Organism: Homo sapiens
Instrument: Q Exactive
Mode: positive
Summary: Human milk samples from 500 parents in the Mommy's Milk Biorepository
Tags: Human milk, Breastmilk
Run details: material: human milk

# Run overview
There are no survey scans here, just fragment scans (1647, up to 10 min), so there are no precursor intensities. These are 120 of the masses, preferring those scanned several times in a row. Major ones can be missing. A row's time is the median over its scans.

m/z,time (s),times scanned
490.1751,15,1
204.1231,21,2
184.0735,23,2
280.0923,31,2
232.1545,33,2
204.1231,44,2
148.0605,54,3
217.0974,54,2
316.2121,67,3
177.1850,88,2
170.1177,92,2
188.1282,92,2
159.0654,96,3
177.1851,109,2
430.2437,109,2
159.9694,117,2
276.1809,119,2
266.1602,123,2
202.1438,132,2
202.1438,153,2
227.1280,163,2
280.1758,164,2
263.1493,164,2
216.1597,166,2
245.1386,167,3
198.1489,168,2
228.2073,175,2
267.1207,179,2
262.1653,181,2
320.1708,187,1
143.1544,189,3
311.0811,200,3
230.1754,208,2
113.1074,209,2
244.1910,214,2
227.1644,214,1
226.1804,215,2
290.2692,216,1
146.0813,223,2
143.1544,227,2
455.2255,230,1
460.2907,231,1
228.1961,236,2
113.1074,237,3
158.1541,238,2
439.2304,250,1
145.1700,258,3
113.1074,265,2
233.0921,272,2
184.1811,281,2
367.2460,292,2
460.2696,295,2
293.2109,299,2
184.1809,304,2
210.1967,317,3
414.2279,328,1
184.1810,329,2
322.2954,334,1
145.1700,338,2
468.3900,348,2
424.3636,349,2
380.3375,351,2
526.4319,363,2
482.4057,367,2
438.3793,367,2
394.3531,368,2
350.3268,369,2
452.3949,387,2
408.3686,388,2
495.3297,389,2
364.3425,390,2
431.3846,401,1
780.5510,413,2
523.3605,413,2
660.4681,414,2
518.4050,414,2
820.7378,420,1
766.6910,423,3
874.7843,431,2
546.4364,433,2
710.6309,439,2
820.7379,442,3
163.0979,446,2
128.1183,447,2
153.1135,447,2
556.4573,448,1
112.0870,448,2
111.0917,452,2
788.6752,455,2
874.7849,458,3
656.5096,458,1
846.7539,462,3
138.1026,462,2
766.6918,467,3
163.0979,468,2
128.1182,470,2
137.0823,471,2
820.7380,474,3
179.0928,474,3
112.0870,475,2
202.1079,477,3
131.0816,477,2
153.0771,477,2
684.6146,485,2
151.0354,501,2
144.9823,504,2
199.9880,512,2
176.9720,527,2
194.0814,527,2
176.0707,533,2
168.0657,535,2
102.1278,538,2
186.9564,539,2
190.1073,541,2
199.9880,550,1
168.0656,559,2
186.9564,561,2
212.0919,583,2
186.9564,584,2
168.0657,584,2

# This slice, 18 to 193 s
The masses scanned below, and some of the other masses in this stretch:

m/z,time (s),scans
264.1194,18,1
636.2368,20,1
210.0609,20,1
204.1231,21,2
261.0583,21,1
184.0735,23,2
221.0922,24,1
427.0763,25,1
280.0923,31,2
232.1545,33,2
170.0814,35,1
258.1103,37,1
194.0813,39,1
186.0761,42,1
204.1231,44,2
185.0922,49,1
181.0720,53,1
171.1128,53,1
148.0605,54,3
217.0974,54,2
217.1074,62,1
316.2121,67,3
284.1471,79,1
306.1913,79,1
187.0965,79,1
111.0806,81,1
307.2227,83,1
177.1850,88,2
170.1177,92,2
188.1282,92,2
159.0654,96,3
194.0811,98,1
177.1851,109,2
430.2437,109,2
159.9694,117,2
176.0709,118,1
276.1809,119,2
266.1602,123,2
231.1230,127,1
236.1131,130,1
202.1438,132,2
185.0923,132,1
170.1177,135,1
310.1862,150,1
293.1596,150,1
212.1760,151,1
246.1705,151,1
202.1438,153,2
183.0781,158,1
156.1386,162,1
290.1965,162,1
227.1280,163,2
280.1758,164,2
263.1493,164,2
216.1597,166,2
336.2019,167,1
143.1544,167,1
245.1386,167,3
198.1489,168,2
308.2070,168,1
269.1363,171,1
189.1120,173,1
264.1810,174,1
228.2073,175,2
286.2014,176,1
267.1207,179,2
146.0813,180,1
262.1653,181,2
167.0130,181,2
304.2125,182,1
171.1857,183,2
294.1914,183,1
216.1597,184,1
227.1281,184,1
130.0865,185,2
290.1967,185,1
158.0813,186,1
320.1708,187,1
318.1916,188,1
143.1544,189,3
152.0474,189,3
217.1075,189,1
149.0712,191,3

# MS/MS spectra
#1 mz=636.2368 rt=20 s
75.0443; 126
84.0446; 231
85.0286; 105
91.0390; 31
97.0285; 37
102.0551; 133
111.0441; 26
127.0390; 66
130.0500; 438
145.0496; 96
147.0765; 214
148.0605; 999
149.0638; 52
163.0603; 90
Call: By mass alone: 148.0605 C5H10NO4+, 147.0765 C5H11N2O3+, 130.0500 C5H8NO3+, 102.0551 C4H8NO2+, 84.0446 C4H6NO+. Ranked ion formulas (unconfirmed): C24H38N5O15+ 0.11. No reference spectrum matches.

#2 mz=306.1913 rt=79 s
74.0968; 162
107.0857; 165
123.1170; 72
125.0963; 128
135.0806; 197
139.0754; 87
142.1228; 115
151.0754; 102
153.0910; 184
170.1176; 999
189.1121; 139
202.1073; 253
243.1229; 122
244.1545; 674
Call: Assigned product ions: 244.1545 C12H22NO4+, 202.1073 C9H16NO4+, 170.1176 C9H16NO2+, 153.0910 C9H13O2+, 135.0806 C9H11O+, 107.0857 C8H11+. The ion is C14H28NO6+. Confidence 0.93.

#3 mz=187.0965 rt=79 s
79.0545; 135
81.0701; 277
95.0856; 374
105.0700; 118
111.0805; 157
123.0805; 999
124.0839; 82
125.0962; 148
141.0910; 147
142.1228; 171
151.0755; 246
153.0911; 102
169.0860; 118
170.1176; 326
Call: Assigned ions: 123.0805 C8H11O+, 95.0856 C7H11+. The ion is C9H15O4+. Confidence 1.00.

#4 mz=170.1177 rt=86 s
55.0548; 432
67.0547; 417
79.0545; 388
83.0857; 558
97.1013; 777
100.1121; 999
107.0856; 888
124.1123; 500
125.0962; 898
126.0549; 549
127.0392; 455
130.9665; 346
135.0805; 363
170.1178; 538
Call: The ion is C9H16NO2+. Confidence 1.00.

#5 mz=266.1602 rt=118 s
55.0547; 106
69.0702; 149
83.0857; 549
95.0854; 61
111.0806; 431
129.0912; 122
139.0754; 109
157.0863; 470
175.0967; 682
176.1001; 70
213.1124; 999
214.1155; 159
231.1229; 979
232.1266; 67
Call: Mass differences fit H2O + NH3 to 231.1229, C3H9NO2 to 175.0967. A weak lead: MG 8:1;O2, C11H20O6, [M+NH4]+. Confidence 0.77.

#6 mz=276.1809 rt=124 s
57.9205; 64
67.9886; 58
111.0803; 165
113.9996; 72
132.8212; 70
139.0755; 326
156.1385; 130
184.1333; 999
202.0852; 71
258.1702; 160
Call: Ion C13H26NO5+, likely [M+H]+ of C13H25NO5; structure open. Confidence 0.97.
Candidates for C13H25NO5 [M+H]+, with the chance of each:
19% CN(C)C(=O)CCCCCCC(=O)OCC(O)CO (in silico)
81% none of these

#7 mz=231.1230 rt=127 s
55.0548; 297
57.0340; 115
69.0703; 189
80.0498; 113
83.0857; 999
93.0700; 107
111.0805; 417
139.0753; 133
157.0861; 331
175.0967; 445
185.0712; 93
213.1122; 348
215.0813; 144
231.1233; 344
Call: Appears at about the same time as scan 5, and the two masses fit one molecule, C11H20O6, as [M+NH4]+ there and [M+H-H2O]+ here. That would make the ion C11H19O5+.

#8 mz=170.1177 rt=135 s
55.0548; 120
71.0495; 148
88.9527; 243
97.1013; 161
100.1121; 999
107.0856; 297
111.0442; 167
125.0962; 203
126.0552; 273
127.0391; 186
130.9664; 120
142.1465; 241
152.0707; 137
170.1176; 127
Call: The ion is C9H16NO2+. Confidence 1.00.

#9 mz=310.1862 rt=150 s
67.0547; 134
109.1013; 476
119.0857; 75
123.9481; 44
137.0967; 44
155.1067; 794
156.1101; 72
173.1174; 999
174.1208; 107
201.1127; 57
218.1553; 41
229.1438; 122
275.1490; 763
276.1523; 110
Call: Mass differences fit H2O + NH3 to 275.1490. Fragments: 275.1490 C13H23O6+, 173.1174 C9H17O3+, 155.1067 C9H15O2+. A weak lead: MG 10:1;O3, C13H24O7, [M+NH4]+. Confidence 0.50.

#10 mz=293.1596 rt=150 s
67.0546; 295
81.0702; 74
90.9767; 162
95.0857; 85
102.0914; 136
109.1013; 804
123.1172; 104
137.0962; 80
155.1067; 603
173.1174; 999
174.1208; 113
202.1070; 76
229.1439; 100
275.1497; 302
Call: Elutes with scan 9, and together they fit one molecule, C13H24O7, as [M+NH4]+ there and [M+H]+ here. That would make the ion C13H25O7+.

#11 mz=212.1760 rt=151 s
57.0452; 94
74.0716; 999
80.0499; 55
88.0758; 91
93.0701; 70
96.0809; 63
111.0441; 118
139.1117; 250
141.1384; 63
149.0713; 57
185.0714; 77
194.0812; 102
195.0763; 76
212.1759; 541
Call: Best ion formula, uncertain: C11H22N3O+. Another ion of the same compound would help confirm this. Confidence 0.82.

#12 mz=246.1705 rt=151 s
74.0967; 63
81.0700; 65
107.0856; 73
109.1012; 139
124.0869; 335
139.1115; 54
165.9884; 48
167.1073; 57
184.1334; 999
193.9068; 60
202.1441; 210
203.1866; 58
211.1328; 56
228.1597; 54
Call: Fragments: 202.1441 C10H20NO3+, 184.1334 C10H18NO2+, 109.1012 C8H13+, 107.0856 C8H11+. Best ion formula, uncertain: C12H24NO4+. Confidence 0.58.

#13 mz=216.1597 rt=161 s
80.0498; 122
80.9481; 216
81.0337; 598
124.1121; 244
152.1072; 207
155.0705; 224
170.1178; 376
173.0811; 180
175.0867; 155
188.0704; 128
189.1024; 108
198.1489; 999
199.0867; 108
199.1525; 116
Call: Best ion formula, uncertain: C11H22NO3+. Confidence 0.86.

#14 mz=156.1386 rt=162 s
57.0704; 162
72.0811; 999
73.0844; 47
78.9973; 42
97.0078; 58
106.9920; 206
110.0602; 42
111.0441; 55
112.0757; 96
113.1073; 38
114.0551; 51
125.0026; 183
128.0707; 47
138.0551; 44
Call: The ion is C9H18NO+. May be an in-source fragment. Confidence 1.00.

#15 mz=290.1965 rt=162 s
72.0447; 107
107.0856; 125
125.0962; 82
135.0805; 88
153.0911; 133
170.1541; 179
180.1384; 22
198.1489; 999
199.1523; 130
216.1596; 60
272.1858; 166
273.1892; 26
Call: Ion C14H28NO5+, likely [M+H]+ of C14H27NO5; structure open. Confidence 1.00.
Candidates for C14H27NO5 [M+H]+, with the chance of each:
12% CN(C)C(=O)CCCCCCCC(=O)OCC(O)CO (in silico)
88% none of these

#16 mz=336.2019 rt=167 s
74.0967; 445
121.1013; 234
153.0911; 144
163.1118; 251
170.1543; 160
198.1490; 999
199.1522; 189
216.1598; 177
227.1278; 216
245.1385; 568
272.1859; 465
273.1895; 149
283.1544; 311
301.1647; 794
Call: Assigned ions: 301.1647 C15H25O6+, 245.1385 C12H21O5+, 198.1490 C11H20NO2+. The ion is C15H30NO7+. Confidence 0.92.

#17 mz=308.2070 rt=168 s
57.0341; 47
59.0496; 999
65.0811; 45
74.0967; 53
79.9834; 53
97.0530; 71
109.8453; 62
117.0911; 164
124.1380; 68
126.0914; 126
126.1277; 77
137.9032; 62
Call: Best ion formula, uncertain: C14H30NO6+. Confidence 0.87.

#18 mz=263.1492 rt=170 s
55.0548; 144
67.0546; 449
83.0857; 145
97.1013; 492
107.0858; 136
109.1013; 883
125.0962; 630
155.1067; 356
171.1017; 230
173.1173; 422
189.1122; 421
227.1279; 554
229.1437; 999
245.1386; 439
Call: Mass differences fit H2O to 245.1386, 2 H2O to 227.1279, C6H12O6 to 83.0857. Ion C12H23O6+, likely [M+H]+ of C12H22O6; structure open. Confidence 0.97.

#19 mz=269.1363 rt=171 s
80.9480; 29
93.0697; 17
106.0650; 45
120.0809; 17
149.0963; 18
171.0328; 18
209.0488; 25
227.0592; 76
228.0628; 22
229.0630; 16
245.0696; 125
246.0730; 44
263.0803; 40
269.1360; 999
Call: By mass alone: 120.0809 C8H10N+, 106.0650 C7H8N+, 93.0697 C7H9+. No confident formula. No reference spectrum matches.

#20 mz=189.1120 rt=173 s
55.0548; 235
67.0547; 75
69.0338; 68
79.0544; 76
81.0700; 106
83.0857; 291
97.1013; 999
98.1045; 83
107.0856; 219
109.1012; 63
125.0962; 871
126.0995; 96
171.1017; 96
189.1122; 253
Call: Fragments: 125.0962 C8H13O+, 97.1013 C7H13+, 83.0857 C6H11+, 55.0548 C4H7+. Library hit: Azelaic acid; C9H16O4; [M+H]+; O=C(O)CCCCCCCC(=O)O. In shorthand, FA 9:1;O2.

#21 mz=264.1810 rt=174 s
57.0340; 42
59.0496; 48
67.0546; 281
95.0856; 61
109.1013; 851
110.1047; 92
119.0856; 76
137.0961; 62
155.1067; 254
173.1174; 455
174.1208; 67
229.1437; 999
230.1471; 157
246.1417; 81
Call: Mass differences fit H2O + NH3 to 229.1437, C3H9NO2 to 173.1174. A weak lead: MG 9:1;O, C12H22O5, [M+NH4]+. Confidence 0.56.

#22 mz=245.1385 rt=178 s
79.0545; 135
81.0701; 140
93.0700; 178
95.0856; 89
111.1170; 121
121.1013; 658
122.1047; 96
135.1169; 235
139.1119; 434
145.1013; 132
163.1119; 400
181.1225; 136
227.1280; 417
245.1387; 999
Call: Appears at about the same time as scan 18, and together they fit one molecule, C12H22O6, as [M+H]+ there and [M+H-H2O]+ here. So this ion is probably C12H21O5+.

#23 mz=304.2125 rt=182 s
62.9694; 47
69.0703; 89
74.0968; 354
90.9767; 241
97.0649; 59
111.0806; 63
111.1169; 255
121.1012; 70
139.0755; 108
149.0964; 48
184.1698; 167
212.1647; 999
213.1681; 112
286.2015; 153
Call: Ion C15H30NO5+, likely [M+H]+ of C15H29NO5; structure open. Confidence 0.98.
Candidates for C15H29NO5 [M+H]+, with the chance of each:
11% CCN(CC)C(=O)CCCCCCC(=O)OCC(O)CO (in silico)
89% none of these

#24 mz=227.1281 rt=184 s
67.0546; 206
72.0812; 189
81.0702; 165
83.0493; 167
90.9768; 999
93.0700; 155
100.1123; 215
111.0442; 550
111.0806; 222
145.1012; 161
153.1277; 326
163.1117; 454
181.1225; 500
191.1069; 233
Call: Mass differences fit 2 H2O to 191.1069, CH2O2 to 181.1225, CH2O2 + H2O to 163.1117, C2H2O3 to 153.1277. The ion is C12H19O4+. May be an in-source fragment. Confidence 1.00.

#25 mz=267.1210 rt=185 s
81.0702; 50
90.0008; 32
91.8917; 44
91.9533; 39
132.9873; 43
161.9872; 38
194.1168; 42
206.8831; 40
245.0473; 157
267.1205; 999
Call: Best ion formula, uncertain: C12H20NaO5+. Another ion of the same compound would help confirm this.

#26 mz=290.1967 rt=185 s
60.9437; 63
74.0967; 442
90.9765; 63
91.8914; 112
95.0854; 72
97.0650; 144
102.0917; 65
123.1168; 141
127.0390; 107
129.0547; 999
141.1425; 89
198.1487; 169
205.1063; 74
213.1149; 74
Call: Best ion formula, uncertain: C14H28NO5+. A better scan would help confirm this. Confidence 0.85.

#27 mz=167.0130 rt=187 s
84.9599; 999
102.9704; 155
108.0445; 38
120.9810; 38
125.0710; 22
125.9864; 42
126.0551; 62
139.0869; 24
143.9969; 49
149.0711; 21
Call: Reads as calcium adduct ion (CaC5H7N2O2+). Confidence 0.65.

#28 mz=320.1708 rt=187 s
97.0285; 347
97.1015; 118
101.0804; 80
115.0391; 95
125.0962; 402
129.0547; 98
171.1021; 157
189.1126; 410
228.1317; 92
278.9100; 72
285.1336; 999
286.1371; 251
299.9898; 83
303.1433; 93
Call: Mass differences fit H2O + NH3 to 285.1336. Best ion formula, uncertain: C14H26NO7+. This spectrum alone may not be enough to confirm it. Confidence 0.71.

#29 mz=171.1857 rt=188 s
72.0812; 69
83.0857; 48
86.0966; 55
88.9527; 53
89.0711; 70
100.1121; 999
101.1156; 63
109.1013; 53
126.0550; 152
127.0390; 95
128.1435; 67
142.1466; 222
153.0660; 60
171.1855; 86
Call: Ion C10H23N2+, likely [M+H]+ of C10H22N2; structure open. Confidence 0.89.

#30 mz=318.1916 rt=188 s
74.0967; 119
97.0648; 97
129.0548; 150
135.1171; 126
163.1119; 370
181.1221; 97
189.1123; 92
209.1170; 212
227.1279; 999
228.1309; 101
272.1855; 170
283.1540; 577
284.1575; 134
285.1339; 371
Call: Mass differences fit H2O + NH3 to 283.1540, CH2O2 to 272.1855, C3H9NO2 to 227.1279. Best ion formula, uncertain: C15H28NO6+. Confidence 0.83.

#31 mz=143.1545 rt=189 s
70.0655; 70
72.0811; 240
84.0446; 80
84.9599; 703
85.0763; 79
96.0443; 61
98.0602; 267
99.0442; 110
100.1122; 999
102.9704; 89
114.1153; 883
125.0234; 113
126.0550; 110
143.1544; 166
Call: Ion C8H19N2+, likely [M+H]+ of C8H18N2; structure open. Confidence 0.81.

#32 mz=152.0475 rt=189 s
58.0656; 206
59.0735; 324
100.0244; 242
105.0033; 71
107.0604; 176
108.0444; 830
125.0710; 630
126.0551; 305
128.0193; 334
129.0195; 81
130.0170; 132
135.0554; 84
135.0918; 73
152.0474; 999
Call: By mass alone: 108.0444 C6H6NO+, 58.0656 C3H8N+. No confident formula. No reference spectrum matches.

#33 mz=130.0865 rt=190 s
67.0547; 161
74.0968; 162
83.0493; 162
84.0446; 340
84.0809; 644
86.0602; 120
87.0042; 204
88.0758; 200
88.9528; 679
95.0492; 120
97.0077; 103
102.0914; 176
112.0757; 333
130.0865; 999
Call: Mass differences fit H2O to 112.0757, C2H2O to 88.0758, CH2O2 to 84.0809, C2H6O to 84.0446. Ion C6H12NO2+, likely [M+H]+ of C6H11NO2; structure open. Confidence 0.80.

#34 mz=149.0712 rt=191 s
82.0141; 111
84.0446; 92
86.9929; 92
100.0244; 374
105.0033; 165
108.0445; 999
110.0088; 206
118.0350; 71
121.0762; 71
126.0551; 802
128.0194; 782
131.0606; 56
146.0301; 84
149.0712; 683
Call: Best ion formula, uncertain: C8H9N2O+. A better scan would help confirm this. Much of the strong signal is not assigned to this ion.

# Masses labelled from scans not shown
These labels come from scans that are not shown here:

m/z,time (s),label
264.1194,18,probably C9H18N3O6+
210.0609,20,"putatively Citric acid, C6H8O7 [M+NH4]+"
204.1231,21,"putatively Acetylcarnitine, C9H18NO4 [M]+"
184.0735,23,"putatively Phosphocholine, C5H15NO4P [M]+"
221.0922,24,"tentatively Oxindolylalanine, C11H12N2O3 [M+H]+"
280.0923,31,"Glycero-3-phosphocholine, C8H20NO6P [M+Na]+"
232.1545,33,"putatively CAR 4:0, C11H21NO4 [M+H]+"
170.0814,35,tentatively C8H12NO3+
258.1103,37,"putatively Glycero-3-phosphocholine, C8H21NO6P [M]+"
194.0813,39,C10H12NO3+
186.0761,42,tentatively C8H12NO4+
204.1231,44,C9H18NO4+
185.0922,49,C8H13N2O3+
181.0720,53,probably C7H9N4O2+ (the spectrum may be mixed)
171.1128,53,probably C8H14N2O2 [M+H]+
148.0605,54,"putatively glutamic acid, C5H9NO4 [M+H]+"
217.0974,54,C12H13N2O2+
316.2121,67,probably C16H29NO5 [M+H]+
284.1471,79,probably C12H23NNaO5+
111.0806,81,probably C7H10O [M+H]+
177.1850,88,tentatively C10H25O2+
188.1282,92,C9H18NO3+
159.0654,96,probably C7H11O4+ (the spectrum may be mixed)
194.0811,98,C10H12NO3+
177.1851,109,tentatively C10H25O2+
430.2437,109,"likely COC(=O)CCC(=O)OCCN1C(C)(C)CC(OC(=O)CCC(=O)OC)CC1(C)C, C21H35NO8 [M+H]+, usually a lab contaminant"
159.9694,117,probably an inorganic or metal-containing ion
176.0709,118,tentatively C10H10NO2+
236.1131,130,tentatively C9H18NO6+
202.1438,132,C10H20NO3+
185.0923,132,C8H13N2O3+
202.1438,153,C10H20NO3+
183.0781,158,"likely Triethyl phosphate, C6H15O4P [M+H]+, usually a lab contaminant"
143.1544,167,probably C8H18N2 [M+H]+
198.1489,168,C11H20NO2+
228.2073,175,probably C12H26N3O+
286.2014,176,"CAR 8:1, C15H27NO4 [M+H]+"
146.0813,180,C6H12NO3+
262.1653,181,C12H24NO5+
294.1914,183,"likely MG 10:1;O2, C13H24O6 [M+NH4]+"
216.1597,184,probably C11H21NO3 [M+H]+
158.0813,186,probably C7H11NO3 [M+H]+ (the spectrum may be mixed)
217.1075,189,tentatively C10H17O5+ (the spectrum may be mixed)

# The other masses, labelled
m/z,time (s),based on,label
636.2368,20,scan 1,no label
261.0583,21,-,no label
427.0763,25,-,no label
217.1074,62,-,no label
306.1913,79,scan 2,C14H28NO6+
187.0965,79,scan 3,C9H15O4+
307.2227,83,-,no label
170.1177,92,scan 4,C9H16NO2+
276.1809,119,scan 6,probably C13H25NO5 [M+H]+
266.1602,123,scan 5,"tentatively MG 8:1;O2, C11H20O6 [M+NH4]+"
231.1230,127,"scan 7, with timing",probably [M+H-H2O]+ of the molecule that gives 266.1602 (tentatively MG 8:1;O2)
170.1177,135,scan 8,C9H16NO2+
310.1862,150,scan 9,"tentatively MG 10:1;O3, C13H24O7 [M+NH4]+"
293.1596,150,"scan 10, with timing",probably [M+H]+ of the molecule that gives 310.1862 (tentatively MG 10:1;O3)
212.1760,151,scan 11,tentatively C11H22N3O+
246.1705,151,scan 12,tentatively C12H24NO4+
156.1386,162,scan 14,C9H18NO+
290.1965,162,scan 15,probably C14H27NO5 [M+H]+
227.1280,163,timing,probably [M+H-2H2O]+ of the molecule that gives 263.1493 (C12H22O6)
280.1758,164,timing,probably [M+NH4]+ of the molecule that gives 263.1493 (C12H22O6)
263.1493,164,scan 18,probably C12H22O6 [M+H]+
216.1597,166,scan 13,tentatively C11H22NO3+
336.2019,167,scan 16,C15H30NO7+
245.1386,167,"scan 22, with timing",probably [M+H-H2O]+ of the molecule that gives 263.1493 (C12H22O6)
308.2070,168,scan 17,tentatively C14H30NO6+
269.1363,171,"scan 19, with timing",probably [M+Na]+ of the molecule that gives 264.1810 (tentatively MG 9:1;O)
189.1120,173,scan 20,"putatively Azelaic acid, C9H16O4 [M+H]+"
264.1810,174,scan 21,"tentatively MG 9:1;O, C12H22O5 [M+NH4]+"
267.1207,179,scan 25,tentatively C12H20NaO5+
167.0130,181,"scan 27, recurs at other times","probably a calcium adduct ion (perhaps background, or a peak's tail)"
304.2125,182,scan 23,probably C15H29NO5 [M+H]+
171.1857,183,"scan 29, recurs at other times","probably C10H22N2 [M+H]+ (perhaps background, or a peak's tail)"
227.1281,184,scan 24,C12H19O4+
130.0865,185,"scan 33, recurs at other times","probably C6H11NO2 [M+H]+ (perhaps background, or a peak's tail)"
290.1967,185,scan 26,tentatively C14H28NO5+
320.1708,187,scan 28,tentatively C14H26NO7+
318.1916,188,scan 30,tentatively C15H28NO6+
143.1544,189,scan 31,probably C8H18N2 [M+H]+
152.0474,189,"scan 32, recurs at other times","no label (perhaps background, or a peak's tail)"
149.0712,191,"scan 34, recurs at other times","tentatively C8H9N2O+ (the spectrum may be mixed) (perhaps background, or a peak's tail)"

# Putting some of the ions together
- At 123 s, 2 masses probably come from one molecule, tentatively MG 8:1;O2 (C11H20O6): 266.1602 [M+NH4]+ and 231.1230 [M+H-H2O]+.
- At 150 s, 2 masses probably come from one molecule, tentatively MG 10:1;O3 (C13H24O7): 310.1862 [M+NH4]+ and 293.1596 [M+H]+.
- At 164 s, 4 masses probably come from one molecule, C12H22O6: 263.1493 [M+H]+, 280.1758 [M+NH4]+, 245.1386 [M+H-H2O]+ and 227.1280 [M+H-2H2O]+.
- At 174 s, 2 masses probably come from one molecule, tentatively MG 9:1;O (C12H22O5): 264.1810 [M+NH4]+ and 269.1363 [M+Na]+.